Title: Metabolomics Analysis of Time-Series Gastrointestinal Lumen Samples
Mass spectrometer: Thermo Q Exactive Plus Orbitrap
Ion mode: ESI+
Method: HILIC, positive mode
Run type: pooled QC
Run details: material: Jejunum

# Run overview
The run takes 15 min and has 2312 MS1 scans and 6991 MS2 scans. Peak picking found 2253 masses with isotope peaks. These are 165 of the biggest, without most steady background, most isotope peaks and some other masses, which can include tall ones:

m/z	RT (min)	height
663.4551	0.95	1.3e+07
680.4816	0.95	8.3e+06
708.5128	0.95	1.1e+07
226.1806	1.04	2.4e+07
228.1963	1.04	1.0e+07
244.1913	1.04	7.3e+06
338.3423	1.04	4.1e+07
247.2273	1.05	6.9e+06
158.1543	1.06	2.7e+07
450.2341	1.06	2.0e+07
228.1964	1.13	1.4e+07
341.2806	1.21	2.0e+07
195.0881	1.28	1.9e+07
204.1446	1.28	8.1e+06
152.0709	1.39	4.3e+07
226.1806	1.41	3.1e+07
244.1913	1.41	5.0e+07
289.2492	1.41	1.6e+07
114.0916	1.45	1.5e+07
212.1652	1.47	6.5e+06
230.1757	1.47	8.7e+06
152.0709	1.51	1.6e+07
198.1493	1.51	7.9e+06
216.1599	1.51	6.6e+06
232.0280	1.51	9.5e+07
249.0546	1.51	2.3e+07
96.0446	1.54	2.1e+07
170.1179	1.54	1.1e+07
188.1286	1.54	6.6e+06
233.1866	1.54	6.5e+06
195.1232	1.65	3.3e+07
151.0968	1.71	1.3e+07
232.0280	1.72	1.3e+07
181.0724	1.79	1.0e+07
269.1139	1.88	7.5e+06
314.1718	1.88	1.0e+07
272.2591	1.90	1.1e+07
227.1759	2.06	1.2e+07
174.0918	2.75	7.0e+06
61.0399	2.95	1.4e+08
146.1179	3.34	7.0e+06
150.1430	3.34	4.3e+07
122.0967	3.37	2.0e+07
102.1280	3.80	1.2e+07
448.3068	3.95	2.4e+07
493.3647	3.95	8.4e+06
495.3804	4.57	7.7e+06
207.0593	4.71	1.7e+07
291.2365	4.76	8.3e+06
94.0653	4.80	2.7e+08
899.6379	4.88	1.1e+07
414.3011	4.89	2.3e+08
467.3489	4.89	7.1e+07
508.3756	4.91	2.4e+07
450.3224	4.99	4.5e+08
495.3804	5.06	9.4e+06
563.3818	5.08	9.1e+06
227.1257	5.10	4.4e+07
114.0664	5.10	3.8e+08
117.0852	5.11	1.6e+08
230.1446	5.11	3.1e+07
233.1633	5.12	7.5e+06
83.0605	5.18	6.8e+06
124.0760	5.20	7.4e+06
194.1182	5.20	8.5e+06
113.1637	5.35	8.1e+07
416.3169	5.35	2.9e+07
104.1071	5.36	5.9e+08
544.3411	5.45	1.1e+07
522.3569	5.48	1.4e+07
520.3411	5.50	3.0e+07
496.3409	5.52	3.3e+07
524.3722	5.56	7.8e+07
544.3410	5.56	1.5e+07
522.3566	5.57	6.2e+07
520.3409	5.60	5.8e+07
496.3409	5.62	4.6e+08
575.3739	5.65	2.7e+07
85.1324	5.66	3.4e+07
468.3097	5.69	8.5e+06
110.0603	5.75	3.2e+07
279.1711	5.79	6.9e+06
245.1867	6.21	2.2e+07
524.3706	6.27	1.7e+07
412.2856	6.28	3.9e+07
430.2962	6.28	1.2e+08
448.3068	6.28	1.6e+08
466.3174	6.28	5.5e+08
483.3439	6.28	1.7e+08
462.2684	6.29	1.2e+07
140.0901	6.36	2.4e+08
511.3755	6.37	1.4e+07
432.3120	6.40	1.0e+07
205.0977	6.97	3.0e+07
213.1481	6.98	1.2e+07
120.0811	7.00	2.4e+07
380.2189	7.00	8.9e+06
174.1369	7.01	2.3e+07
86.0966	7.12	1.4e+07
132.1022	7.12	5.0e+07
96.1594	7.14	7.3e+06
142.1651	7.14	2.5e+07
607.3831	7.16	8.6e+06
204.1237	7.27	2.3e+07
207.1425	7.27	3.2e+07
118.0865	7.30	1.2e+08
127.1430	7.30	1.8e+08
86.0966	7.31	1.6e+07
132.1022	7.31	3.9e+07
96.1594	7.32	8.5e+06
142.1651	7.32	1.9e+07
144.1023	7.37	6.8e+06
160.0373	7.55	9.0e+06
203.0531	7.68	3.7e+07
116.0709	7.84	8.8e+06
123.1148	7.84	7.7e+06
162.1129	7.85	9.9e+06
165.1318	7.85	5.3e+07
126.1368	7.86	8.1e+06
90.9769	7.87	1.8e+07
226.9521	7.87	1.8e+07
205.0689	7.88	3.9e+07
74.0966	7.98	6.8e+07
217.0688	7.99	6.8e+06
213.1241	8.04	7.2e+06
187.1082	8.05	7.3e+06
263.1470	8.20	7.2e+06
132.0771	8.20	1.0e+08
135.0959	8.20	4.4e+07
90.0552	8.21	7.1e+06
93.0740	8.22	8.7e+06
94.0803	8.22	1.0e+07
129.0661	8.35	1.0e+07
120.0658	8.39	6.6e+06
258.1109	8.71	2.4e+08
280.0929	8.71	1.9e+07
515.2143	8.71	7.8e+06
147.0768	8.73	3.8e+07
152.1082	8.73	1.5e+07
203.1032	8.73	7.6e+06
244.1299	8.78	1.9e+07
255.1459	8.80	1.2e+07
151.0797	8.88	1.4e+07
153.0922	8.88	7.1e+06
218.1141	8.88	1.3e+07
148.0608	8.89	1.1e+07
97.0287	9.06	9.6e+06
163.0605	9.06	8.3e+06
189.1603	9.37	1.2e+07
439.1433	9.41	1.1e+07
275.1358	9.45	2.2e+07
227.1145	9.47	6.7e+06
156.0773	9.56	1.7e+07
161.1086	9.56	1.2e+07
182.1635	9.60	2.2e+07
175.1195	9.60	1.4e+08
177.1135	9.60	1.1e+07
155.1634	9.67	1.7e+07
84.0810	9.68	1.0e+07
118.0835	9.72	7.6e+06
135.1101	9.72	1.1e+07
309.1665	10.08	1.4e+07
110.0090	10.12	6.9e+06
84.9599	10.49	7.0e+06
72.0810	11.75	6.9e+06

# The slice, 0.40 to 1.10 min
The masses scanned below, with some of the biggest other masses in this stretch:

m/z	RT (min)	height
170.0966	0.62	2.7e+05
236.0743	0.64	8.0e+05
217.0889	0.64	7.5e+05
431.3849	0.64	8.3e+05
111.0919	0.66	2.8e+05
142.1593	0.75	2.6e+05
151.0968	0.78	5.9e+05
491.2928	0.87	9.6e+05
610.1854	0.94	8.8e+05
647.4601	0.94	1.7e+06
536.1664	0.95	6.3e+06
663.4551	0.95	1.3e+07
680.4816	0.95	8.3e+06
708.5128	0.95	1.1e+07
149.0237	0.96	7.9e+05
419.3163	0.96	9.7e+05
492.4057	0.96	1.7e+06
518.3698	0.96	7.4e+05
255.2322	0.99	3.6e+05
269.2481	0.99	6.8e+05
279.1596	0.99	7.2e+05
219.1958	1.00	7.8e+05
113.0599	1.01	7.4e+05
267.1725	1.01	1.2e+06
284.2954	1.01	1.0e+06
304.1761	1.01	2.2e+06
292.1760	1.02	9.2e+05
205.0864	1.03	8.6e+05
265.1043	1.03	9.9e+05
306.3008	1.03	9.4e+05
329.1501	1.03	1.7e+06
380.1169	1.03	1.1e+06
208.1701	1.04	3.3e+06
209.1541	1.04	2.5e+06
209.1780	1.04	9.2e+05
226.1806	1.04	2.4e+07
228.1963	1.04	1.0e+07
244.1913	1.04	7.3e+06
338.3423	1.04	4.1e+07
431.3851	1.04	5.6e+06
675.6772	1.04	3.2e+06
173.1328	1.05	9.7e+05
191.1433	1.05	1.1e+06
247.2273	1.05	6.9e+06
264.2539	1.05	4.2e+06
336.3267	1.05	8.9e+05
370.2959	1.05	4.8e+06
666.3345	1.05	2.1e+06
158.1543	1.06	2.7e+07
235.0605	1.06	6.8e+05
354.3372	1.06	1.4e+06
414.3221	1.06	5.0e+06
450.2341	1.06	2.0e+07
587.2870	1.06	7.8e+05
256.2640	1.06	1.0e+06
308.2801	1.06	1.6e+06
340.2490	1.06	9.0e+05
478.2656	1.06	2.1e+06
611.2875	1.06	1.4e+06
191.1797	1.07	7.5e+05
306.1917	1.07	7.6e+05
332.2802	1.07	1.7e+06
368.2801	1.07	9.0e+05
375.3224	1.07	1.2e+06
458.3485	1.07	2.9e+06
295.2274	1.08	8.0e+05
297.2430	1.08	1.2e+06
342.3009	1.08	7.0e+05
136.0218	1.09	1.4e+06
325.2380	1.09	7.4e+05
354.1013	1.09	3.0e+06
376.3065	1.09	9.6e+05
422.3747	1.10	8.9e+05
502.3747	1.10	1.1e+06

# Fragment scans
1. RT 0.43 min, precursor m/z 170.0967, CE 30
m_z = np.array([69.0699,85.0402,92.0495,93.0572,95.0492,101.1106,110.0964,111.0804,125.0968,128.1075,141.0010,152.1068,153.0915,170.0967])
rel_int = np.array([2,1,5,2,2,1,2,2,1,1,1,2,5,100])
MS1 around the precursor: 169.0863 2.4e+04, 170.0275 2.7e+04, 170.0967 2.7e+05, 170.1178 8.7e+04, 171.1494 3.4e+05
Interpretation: Composition C12H12N+; not identified further.

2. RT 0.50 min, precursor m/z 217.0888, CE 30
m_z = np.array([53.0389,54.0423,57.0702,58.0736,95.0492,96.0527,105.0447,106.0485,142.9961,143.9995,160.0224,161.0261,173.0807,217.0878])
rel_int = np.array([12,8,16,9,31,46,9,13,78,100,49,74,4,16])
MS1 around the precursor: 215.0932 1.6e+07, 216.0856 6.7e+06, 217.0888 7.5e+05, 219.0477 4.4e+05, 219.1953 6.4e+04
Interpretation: Probably not a sample metabolite as such: magnesium adduct ion, MgC4H16N3O4Na+. Confidence 0.55.

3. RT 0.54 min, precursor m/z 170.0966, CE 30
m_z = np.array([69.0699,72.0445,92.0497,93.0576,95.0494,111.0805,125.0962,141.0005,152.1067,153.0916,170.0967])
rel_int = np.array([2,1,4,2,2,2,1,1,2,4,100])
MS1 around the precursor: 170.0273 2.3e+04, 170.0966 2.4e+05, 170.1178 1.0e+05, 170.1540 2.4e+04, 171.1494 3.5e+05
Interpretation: Composition C12H12N+; not identified further.

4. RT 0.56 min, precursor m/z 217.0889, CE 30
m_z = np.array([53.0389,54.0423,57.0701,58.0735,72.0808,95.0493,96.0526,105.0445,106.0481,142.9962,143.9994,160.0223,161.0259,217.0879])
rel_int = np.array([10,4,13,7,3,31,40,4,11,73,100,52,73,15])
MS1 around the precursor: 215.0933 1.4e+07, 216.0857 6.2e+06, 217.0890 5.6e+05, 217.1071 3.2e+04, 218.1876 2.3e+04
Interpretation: Probably not a sample metabolite as such: magnesium adduct ion, MgC4H16N3O4Na+. Confidence 0.55.

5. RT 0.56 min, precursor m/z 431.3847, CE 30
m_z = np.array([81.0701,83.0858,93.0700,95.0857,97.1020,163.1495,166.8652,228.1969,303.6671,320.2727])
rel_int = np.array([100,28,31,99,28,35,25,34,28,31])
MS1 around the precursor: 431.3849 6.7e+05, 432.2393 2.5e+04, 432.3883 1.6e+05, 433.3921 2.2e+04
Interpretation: By mass alone: 95.0857 C7H11+, 93.0700 C7H9+, 83.0858 C6H11+, 81.0701 C6H9+. Formula: undetermined. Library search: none.

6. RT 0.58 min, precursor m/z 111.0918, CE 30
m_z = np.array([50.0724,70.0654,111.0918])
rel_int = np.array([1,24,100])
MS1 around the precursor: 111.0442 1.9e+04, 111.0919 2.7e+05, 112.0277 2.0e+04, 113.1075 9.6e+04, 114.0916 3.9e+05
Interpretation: Composition C6H11N2+; not identified further. A better scan would help confirm this. Confidence 0.97.
Annotated peaks:
70.0654 C4H8N+
111.0918 C6H11N2+ (precursor)

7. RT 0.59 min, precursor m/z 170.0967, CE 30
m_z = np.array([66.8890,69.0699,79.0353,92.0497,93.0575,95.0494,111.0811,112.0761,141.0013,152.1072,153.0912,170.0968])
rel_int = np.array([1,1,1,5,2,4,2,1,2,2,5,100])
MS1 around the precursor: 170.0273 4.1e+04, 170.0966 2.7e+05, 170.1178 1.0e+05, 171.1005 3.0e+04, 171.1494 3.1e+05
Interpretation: Composition C12H12N+; not identified further.

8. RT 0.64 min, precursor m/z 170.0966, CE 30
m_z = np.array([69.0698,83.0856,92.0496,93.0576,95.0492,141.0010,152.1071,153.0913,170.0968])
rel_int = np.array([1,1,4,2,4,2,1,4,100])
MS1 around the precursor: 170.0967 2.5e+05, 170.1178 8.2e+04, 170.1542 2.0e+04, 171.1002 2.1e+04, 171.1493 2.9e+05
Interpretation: Composition C12H12N+; not identified further.

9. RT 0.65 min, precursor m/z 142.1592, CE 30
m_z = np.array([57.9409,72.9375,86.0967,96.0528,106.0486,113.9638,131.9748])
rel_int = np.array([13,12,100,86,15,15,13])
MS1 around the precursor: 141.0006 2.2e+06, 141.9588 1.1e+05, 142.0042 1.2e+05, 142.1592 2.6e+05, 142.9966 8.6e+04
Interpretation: Composition C9H20N+; not identified further. Some main peaks are unassigned, so the spectrum may be mixed.

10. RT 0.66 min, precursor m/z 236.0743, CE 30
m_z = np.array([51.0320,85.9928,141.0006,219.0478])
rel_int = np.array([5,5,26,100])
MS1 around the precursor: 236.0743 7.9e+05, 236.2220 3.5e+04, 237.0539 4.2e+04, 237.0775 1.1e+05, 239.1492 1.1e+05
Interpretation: Tentative composition C12H14NO2S+. Confidence 0.52.
Annotated peaks:
141.0006 C6H5O2S+
219.0478 C12H11O2S+

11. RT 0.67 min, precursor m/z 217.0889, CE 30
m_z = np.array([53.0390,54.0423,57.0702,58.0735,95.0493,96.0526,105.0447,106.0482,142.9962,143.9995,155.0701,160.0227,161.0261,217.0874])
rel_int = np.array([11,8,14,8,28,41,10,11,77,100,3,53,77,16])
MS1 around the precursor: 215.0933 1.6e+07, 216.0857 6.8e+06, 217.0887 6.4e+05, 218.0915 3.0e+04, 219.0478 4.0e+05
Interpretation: Probably not a sample metabolite as such: magnesium adduct ion, MgC4H16N3O4Na+. Confidence 0.55.

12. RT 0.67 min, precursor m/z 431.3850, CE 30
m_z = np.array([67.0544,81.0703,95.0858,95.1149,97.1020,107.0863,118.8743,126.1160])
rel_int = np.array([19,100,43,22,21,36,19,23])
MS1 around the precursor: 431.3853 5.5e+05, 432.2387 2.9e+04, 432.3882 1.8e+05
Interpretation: By mass alone: 95.0858 C7H11+, 81.0703 C6H9+, 67.0544 C5H7+. Formula: undetermined. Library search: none.

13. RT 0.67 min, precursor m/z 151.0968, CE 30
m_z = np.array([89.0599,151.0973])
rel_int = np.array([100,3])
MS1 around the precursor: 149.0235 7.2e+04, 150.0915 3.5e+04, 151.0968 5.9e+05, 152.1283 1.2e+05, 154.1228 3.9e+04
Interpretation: C6H15O4+; most likely C6H14O4 as [M+H]+. No structure assigned. Confidence 0.87.
Annotated peaks:
89.0599 C4H9O2+
151.0973 C6H15O4+ (precursor)
Structure candidates for C6H14O4 [M+H]+, most likely first:
Triethylene glycol, OCCOCCOCCO (0.41)
not listed (0.59)

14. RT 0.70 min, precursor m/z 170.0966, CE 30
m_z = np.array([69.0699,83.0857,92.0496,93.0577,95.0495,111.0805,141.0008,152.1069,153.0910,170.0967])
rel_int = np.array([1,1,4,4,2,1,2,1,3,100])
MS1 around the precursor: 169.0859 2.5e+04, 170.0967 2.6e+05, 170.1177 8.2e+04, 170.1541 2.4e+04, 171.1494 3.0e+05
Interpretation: Composition C12H12N+; not identified further.

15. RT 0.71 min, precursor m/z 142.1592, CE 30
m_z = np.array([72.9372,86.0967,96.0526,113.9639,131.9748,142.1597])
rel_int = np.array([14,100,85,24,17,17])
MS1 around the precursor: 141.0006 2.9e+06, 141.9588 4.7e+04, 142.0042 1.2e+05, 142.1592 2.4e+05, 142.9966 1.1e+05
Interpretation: Composition C9H20N+; not identified further. Some main peaks are unassigned, so the spectrum may be mixed.

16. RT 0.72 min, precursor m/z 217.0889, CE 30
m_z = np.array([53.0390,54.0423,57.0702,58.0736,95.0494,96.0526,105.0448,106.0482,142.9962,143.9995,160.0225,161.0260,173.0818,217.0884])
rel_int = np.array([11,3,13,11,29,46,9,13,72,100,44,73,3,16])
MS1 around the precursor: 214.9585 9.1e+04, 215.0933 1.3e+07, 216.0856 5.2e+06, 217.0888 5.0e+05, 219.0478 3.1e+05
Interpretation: Probably not a sample metabolite as such: magnesium adduct ion, MgC4H16N3O4Na+. Confidence 0.55.

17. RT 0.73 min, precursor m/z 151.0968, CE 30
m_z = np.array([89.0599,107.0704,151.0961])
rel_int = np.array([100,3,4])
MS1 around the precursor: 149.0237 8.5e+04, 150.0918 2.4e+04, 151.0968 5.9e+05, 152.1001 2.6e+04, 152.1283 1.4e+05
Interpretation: C6H15O4+; most likely C6H14O4 as [M+H]+. No structure assigned. Confidence 0.77.
Annotated peaks:
89.0599 C4H9O2+
151.0961 C6H15O4+ (precursor)
Structure candidates for C6H14O4 [M+H]+, most likely first:
Triethylene glycol, OCCOCCOCCO (0.41)
not listed (0.59)

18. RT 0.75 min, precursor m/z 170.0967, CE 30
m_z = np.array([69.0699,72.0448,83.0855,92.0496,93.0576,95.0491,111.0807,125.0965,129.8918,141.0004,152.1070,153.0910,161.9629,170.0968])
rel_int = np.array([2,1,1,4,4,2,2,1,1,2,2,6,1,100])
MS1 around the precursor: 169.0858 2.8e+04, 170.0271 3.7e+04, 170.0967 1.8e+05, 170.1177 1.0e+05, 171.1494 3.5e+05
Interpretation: Composition C12H12N+; not identified further.

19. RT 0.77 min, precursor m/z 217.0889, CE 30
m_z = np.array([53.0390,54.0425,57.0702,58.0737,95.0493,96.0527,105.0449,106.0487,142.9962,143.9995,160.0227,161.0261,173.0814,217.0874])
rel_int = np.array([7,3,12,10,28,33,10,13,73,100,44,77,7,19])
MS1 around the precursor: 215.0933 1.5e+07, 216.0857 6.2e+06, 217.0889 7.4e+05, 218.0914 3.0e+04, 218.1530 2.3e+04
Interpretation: Probably not a sample metabolite as such: magnesium adduct ion, MgC4H16N3O4Na+. Confidence 0.55.

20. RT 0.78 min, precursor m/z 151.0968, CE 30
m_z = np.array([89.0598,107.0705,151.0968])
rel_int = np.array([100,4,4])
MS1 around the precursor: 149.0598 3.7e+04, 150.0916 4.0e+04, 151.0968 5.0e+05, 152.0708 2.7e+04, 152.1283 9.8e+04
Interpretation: C6H15O4+; most likely C6H14O4 as [M+H]+. No structure assigned. Confidence 0.84.
Annotated peaks:
89.0598 C4H9O2+
107.0705 C4H11O3+
151.0968 C6H15O4+ (precursor)
Structure candidates for C6H14O4 [M+H]+, most likely first:
Triethylene glycol, OCCOCCOCCO (0.41)
not listed (0.59)

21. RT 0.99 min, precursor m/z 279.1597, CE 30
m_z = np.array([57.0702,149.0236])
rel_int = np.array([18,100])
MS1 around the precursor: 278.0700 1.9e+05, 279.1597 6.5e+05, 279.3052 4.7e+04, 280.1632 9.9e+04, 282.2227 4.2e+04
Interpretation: Composition C16H23O4+; not identified further. Confidence 1.00. Class: Benzene and substituted derivatives.
Annotated peaks:
57.0702 C4H9+
149.0236 C8H5O3+

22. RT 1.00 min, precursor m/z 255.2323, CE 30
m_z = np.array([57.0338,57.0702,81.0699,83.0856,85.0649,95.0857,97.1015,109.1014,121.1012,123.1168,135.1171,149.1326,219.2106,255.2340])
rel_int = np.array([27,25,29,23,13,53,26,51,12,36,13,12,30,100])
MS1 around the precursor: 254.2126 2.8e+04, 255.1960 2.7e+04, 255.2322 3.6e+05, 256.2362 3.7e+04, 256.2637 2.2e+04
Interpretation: C16H31O2+; most likely C16H30O2 as [M+H]+. No structure assigned. Confidence 0.90.
Annotated peaks:
57.0338 C3H5O+
57.0702 C4H9+
81.0699 C6H9+
83.0856 C6H11+
85.0649 C5H9O+
95.0857 C7H11+
97.1015 C7H13+
109.1014 C8H13+
121.1012 C9H13+
123.1168 C9H15+
135.1171 C10H15+
219.2106 C16H27+
255.2340 C16H31O2+ (precursor)

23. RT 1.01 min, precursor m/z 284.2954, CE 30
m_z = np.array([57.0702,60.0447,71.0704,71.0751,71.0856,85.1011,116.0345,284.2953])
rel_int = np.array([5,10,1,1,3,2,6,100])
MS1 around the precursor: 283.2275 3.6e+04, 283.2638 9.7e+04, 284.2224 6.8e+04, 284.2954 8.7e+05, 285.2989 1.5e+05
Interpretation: C18H38NO+; most likely C18H37NO as [M+H]+. No structure assigned. Confidence 0.94.
Annotated peaks:
57.0702 C4H9+
60.0447 C2H6NO+
71.0856 C5H11+
85.1011 C6H13+
284.2953 C18H38NO+ (precursor)
Structure candidates for C18H37NO [M+H]+, most likely first:
N-hexadecylacetamide, CCCCCCCCCCCCCCCCNC(C)=O (0.40)
not listed (0.60)

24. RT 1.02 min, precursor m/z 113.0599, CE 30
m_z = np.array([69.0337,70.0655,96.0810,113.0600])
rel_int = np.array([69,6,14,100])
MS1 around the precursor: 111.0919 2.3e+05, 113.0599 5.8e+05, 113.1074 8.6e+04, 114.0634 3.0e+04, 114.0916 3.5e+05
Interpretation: Composition C6H9O2+; not identified further. Confidence 1.00.
Annotated peaks:
69.0337 C4H5O+
113.0600 C6H9O2+ (precursor)
Structure candidates for C6H10O3 [M+H-H2O]+, most likely first:
(Hydroxyethyl)methacrylate, C=C(C)C(=O)OCCO (0.42)
2-hydroxyethyl but-2-enoate, CC=CC(=O)OCCO (0.04)
not listed (0.54)

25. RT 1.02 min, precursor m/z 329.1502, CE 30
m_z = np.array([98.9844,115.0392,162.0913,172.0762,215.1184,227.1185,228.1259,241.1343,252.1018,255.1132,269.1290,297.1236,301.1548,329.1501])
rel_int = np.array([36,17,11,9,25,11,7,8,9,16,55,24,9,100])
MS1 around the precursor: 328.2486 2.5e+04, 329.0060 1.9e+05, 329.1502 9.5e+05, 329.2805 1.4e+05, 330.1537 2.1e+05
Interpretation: Composition C18H21N2O4+; not identified further. Confidence 0.98.
Annotated peaks:
115.0392 C5H7O3+
162.0913 C10H12NO+
172.0762 C11H10NO+
215.1184 C13H15N2O+
227.1185 C14H15N2O+
228.1259 C14H16N2O+•
241.1343 C15H17N2O+
252.1018 C16H14NO2+
255.1132 C15H15N2O2+
269.1290 C16H17N2O2+
297.1236 C17H17N2O3+
301.1548 C17H21N2O3+
329.1501 C18H21N2O4+ (precursor)

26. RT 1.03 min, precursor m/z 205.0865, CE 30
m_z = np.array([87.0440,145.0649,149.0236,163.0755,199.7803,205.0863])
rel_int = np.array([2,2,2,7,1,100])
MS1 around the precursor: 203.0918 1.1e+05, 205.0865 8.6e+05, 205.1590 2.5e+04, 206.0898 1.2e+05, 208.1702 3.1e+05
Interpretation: Composition C12H13O3+; not identified further. Confidence 0.99.
Annotated peaks:
87.0440 C4H7O2+
145.0649 C10H9O+
149.0236 C8H5O3+
163.0755 C10H11O2+
205.0863 C12H13O3+ (precursor)

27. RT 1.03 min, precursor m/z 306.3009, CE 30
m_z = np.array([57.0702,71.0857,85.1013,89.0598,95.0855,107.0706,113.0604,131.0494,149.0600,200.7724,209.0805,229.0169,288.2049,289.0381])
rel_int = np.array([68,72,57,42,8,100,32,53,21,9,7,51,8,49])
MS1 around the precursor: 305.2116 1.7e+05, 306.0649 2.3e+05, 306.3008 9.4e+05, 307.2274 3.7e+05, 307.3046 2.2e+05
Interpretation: C17H40NO3+; most likely C17H36O3 as [M+NH4]+. No structure assigned. Confidence 0.90.
Annotated peaks:
57.0702 C4H9+
71.0857 C5H11+
85.1013 C6H13+
95.0855 C7H11+
107.0706 C4H11O3+
Structure candidates for C17H36O3 [M+NH4]+, most likely first:
2-(2-tridecoxyethoxy)ethanol, CCCCCCCCCCCCCOCCOCCO (0.15)
not listed (0.85)

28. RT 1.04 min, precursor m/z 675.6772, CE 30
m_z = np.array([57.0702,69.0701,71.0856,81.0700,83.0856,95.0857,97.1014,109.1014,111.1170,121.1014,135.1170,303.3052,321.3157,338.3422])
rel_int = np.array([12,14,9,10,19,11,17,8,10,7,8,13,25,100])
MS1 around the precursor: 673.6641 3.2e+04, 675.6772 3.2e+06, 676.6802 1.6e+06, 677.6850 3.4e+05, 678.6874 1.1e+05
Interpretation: Composition C44H87N2O2+; not identified further. Confidence 0.99. Class: Fatty Acyls.
Annotated peaks:
57.0702 C4H9+
69.0701 C5H9+
71.0856 C5H11+
81.0700 C6H9+
83.0856 C6H11+
95.0857 C7H11+
97.1014 C7H13+
109.1014 C8H13+
111.1170 C8H15+
121.1014 C9H13+
135.1170 C10H15+
303.3052 C22H39+
321.3157 C22H41O+
338.3422 C22H44NO+

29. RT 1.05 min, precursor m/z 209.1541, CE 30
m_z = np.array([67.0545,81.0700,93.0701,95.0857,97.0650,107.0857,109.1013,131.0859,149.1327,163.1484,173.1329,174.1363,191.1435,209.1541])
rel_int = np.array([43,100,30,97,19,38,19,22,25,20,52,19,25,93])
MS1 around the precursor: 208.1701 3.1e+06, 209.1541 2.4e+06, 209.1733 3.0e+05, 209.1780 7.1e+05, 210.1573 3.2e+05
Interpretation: Composition C13H21O2+; not identified further. Confidence 1.00.
Annotated peaks:
67.0545 C5H7+
81.0700 C6H9+
93.0701 C7H9+
95.0857 C7H11+
97.0650 C6H9O+
107.0857 C8H11+
109.1013 C8H13+
131.0859 C10H11+
149.1327 C11H17+
163.1484 C12H19+
173.1329 C13H17+
191.1435 C13H19O+
209.1541 C13H21O2+ (precursor)

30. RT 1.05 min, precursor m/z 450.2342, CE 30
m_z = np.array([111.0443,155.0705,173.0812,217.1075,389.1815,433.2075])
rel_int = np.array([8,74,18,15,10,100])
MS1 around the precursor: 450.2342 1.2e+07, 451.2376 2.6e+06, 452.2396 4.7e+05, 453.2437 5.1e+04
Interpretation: [M+NH4]+ of C20H32O10, probably 1,4,7,14,17,20-hexaoxacyclohexacosane-8,13,21,26-tetrone, O=C1CCCCC(=O)OCCOCCOC(=O)CCCCC(=O)OCCOCCO1. Confidence 0.73. Class: Carboxylic acids and derivatives.
Annotated peaks:
111.0443 C6H7O2+
155.0705 C8H11O3+
173.0812 C8H13O4+
217.1075 C10H17O5+
389.1815 C18H29O9+
433.2075 C20H33O10+
Structure candidates for C20H32O10 [M+NH4]+, most likely first:
1,4,7,14,17,20-hexaoxacyclohexacosane-8,13,21,26-tetrone, O=C1CCCCC(=O)OCCOCCOC(=O)CCCCC(=O)OCCOCCO1 (0.73)
not listed (0.27)

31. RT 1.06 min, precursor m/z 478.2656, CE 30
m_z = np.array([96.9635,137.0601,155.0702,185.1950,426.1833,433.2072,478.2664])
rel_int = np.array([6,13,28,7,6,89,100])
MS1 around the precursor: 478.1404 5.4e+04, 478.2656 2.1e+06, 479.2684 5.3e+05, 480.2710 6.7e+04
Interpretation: Mass differences fit C2H7N to 433.2072. By mass alone: 137.0601 C8H9O2+. Formula: undetermined. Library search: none.

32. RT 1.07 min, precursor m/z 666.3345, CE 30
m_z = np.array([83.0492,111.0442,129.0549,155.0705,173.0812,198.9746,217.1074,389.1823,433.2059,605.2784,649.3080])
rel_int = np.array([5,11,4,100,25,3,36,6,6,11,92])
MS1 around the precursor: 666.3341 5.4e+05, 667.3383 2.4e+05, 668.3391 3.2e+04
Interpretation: C30H52NO15+; most likely C30H48O15 as [M+NH4]+. No structure assigned. Confidence 0.94. Class: Carboxylic acids and derivatives.
Annotated peaks:
83.0492 C5H7O+
111.0442 C6H7O2+
155.0705 C8H11O3+
173.0812 C8H13O4+
217.1074 C10H17O5+
389.1823 C18H29O9+
649.3080 C30H49O15+
Structure candidates for C30H48O15 [M+NH4]+, most likely first:
O=C1CCCCC(=O)OCCOCCOC(=O)CCCCC(=O)OCCOCCOC(=O)CCCCC(=O)OCCOCCO1 (in silico) (0.21)
not listed (0.79)

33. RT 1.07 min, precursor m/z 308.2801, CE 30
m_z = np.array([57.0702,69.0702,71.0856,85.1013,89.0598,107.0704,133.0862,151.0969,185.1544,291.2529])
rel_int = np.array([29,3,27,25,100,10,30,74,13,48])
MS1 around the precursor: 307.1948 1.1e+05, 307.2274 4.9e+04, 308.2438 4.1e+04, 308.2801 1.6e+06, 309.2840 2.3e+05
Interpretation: C16H38NO4+; most likely C16H34O4 as [M+NH4]+. No structure assigned. Confidence 0.97. Class: Organooxygen compounds.
Annotated peaks:
57.0702 C4H9+
71.0856 C5H11+
85.1013 C6H13+
107.0704 C4H11O3+
151.0969 C6H15O4+
291.2529 C16H35O4+
Structure candidates for C16H34O4 [M+NH4]+, most likely first:
2-[2-(2-decoxyethoxy)ethoxy]ethanol, CCCCCCCCCCOCCOCCOCCO (0.49)
2-[2-[2-(8-methylnonoxy)ethoxy]ethoxy]ethanol, CC(C)CCCCCCCOCCOCCOCCO (0.14)
2-[2-[2-(3-methylnonoxy)ethoxy]ethoxy]ethanol, CCCCCCC(C)CCOCCOCCOCCO (0.06)
2-[2-[2-(7-methylnonoxy)ethoxy]ethoxy]ethanol, CCC(C)CCCCCCOCCOCCOCCO (0.04)
not listed (0.27)

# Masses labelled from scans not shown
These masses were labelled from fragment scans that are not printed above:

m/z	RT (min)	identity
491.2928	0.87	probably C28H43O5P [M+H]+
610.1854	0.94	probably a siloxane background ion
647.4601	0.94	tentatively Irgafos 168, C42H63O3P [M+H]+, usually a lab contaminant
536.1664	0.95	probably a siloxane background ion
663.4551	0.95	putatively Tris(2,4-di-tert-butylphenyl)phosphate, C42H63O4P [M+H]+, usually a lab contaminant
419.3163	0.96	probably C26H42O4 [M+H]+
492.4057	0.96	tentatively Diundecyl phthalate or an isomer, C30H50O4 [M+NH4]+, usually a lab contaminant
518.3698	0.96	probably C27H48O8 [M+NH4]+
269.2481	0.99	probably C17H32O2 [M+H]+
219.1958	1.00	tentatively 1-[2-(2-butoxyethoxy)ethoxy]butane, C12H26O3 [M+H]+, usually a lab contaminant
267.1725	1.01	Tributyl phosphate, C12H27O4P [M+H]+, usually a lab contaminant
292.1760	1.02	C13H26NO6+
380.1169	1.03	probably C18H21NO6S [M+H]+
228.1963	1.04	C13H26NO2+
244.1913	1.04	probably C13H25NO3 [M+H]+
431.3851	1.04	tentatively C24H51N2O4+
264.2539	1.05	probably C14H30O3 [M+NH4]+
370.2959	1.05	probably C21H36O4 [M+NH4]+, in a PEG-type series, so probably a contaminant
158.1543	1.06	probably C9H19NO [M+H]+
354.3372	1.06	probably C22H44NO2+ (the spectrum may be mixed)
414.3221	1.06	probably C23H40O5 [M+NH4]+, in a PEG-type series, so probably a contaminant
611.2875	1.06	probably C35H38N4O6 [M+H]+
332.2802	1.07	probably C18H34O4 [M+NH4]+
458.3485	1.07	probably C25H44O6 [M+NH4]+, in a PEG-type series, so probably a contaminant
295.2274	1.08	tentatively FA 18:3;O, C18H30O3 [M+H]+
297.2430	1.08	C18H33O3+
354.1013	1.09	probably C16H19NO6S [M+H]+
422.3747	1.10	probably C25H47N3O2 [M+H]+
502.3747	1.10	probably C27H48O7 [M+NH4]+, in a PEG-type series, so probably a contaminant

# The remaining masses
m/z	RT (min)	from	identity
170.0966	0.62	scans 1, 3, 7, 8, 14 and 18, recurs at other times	probably C12H12N+ (perhaps background, or a peak's tail)
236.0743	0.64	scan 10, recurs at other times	tentatively C12H14NO2S+ (perhaps background, or a peak's tail)
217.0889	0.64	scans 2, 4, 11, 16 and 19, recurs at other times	probably a magnesium adduct ion (perhaps background, or a peak's tail)
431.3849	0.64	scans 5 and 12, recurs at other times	unknown (perhaps background, or a peak's tail)
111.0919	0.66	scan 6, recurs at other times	probably C6H11N2+ (perhaps background, or a peak's tail)
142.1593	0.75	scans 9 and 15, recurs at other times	probably C9H20N+ (the spectrum may be mixed) (perhaps background, or a peak's tail)
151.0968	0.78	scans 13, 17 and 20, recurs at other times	probably C6H14O4 [M+H]+ (perhaps background, or a peak's tail)
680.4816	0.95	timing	probably [M+NH4]+ of the molecule that gives 663.4551 (putatively Tris(2,4-di-tert-butylphenyl)phosphate), usually a lab contaminant
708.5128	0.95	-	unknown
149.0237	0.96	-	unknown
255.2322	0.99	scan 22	probably C16H30O2 [M+H]+
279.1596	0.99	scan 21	C16H23O4+
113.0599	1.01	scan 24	C6H9O2+
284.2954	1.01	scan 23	probably C18H37NO [M+H]+
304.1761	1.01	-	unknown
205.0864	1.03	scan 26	C12H13O3+
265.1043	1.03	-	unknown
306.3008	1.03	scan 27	probably C17H36O3 [M+NH4]+
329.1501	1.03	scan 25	C18H21N2O4+
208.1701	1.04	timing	probably [M+H-2H2O]+ of the molecule that gives 244.1913 (C13H25NO3)
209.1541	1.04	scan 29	C13H21O2+
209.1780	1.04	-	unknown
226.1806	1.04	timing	probably [M+H-H2O]+ of the molecule that gives 244.1913 (C13H25NO3)
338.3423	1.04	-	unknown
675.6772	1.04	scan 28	C44H87N2O2+
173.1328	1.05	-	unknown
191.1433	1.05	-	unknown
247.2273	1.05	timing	probably [M+H]+ of the molecule that gives 264.2539 (C14H30O3)
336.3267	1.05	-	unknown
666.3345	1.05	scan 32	probably C30H48O15 [M+NH4]+
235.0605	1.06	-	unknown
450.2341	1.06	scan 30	likely 1,4,7,14,17,20-hexaoxacyclohexacosane-8,13,21,26-tetrone, C20H32O10 [M+NH4]+, usually a lab contaminant
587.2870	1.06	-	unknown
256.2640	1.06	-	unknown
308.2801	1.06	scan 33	probably C16H34O4 [M+NH4]+
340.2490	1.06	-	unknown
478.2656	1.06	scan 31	unknown
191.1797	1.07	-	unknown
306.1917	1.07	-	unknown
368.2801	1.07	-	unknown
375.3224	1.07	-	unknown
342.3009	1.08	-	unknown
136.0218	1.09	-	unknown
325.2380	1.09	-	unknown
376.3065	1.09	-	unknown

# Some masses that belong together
- At 0.95 min, 2 masses probably come from one molecule, putatively Tris(2,4-di-tert-butylphenyl)phosphate (C42H63O4P), usually a lab contaminant: 663.4551 [M+H]+ and 680.4816 [M+NH4]+.
- At 1.04 min, 3 masses probably come from one molecule, C13H25NO3: 244.1913 [M+H]+, 226.1806 [M+H-H2O]+ and 208.1701 [M+H-2H2O]+.
- At 1.05 min, 2 masses probably come from one molecule, C14H30O3: 264.2539 [M+NH4]+ and 247.2273 [M+H]+.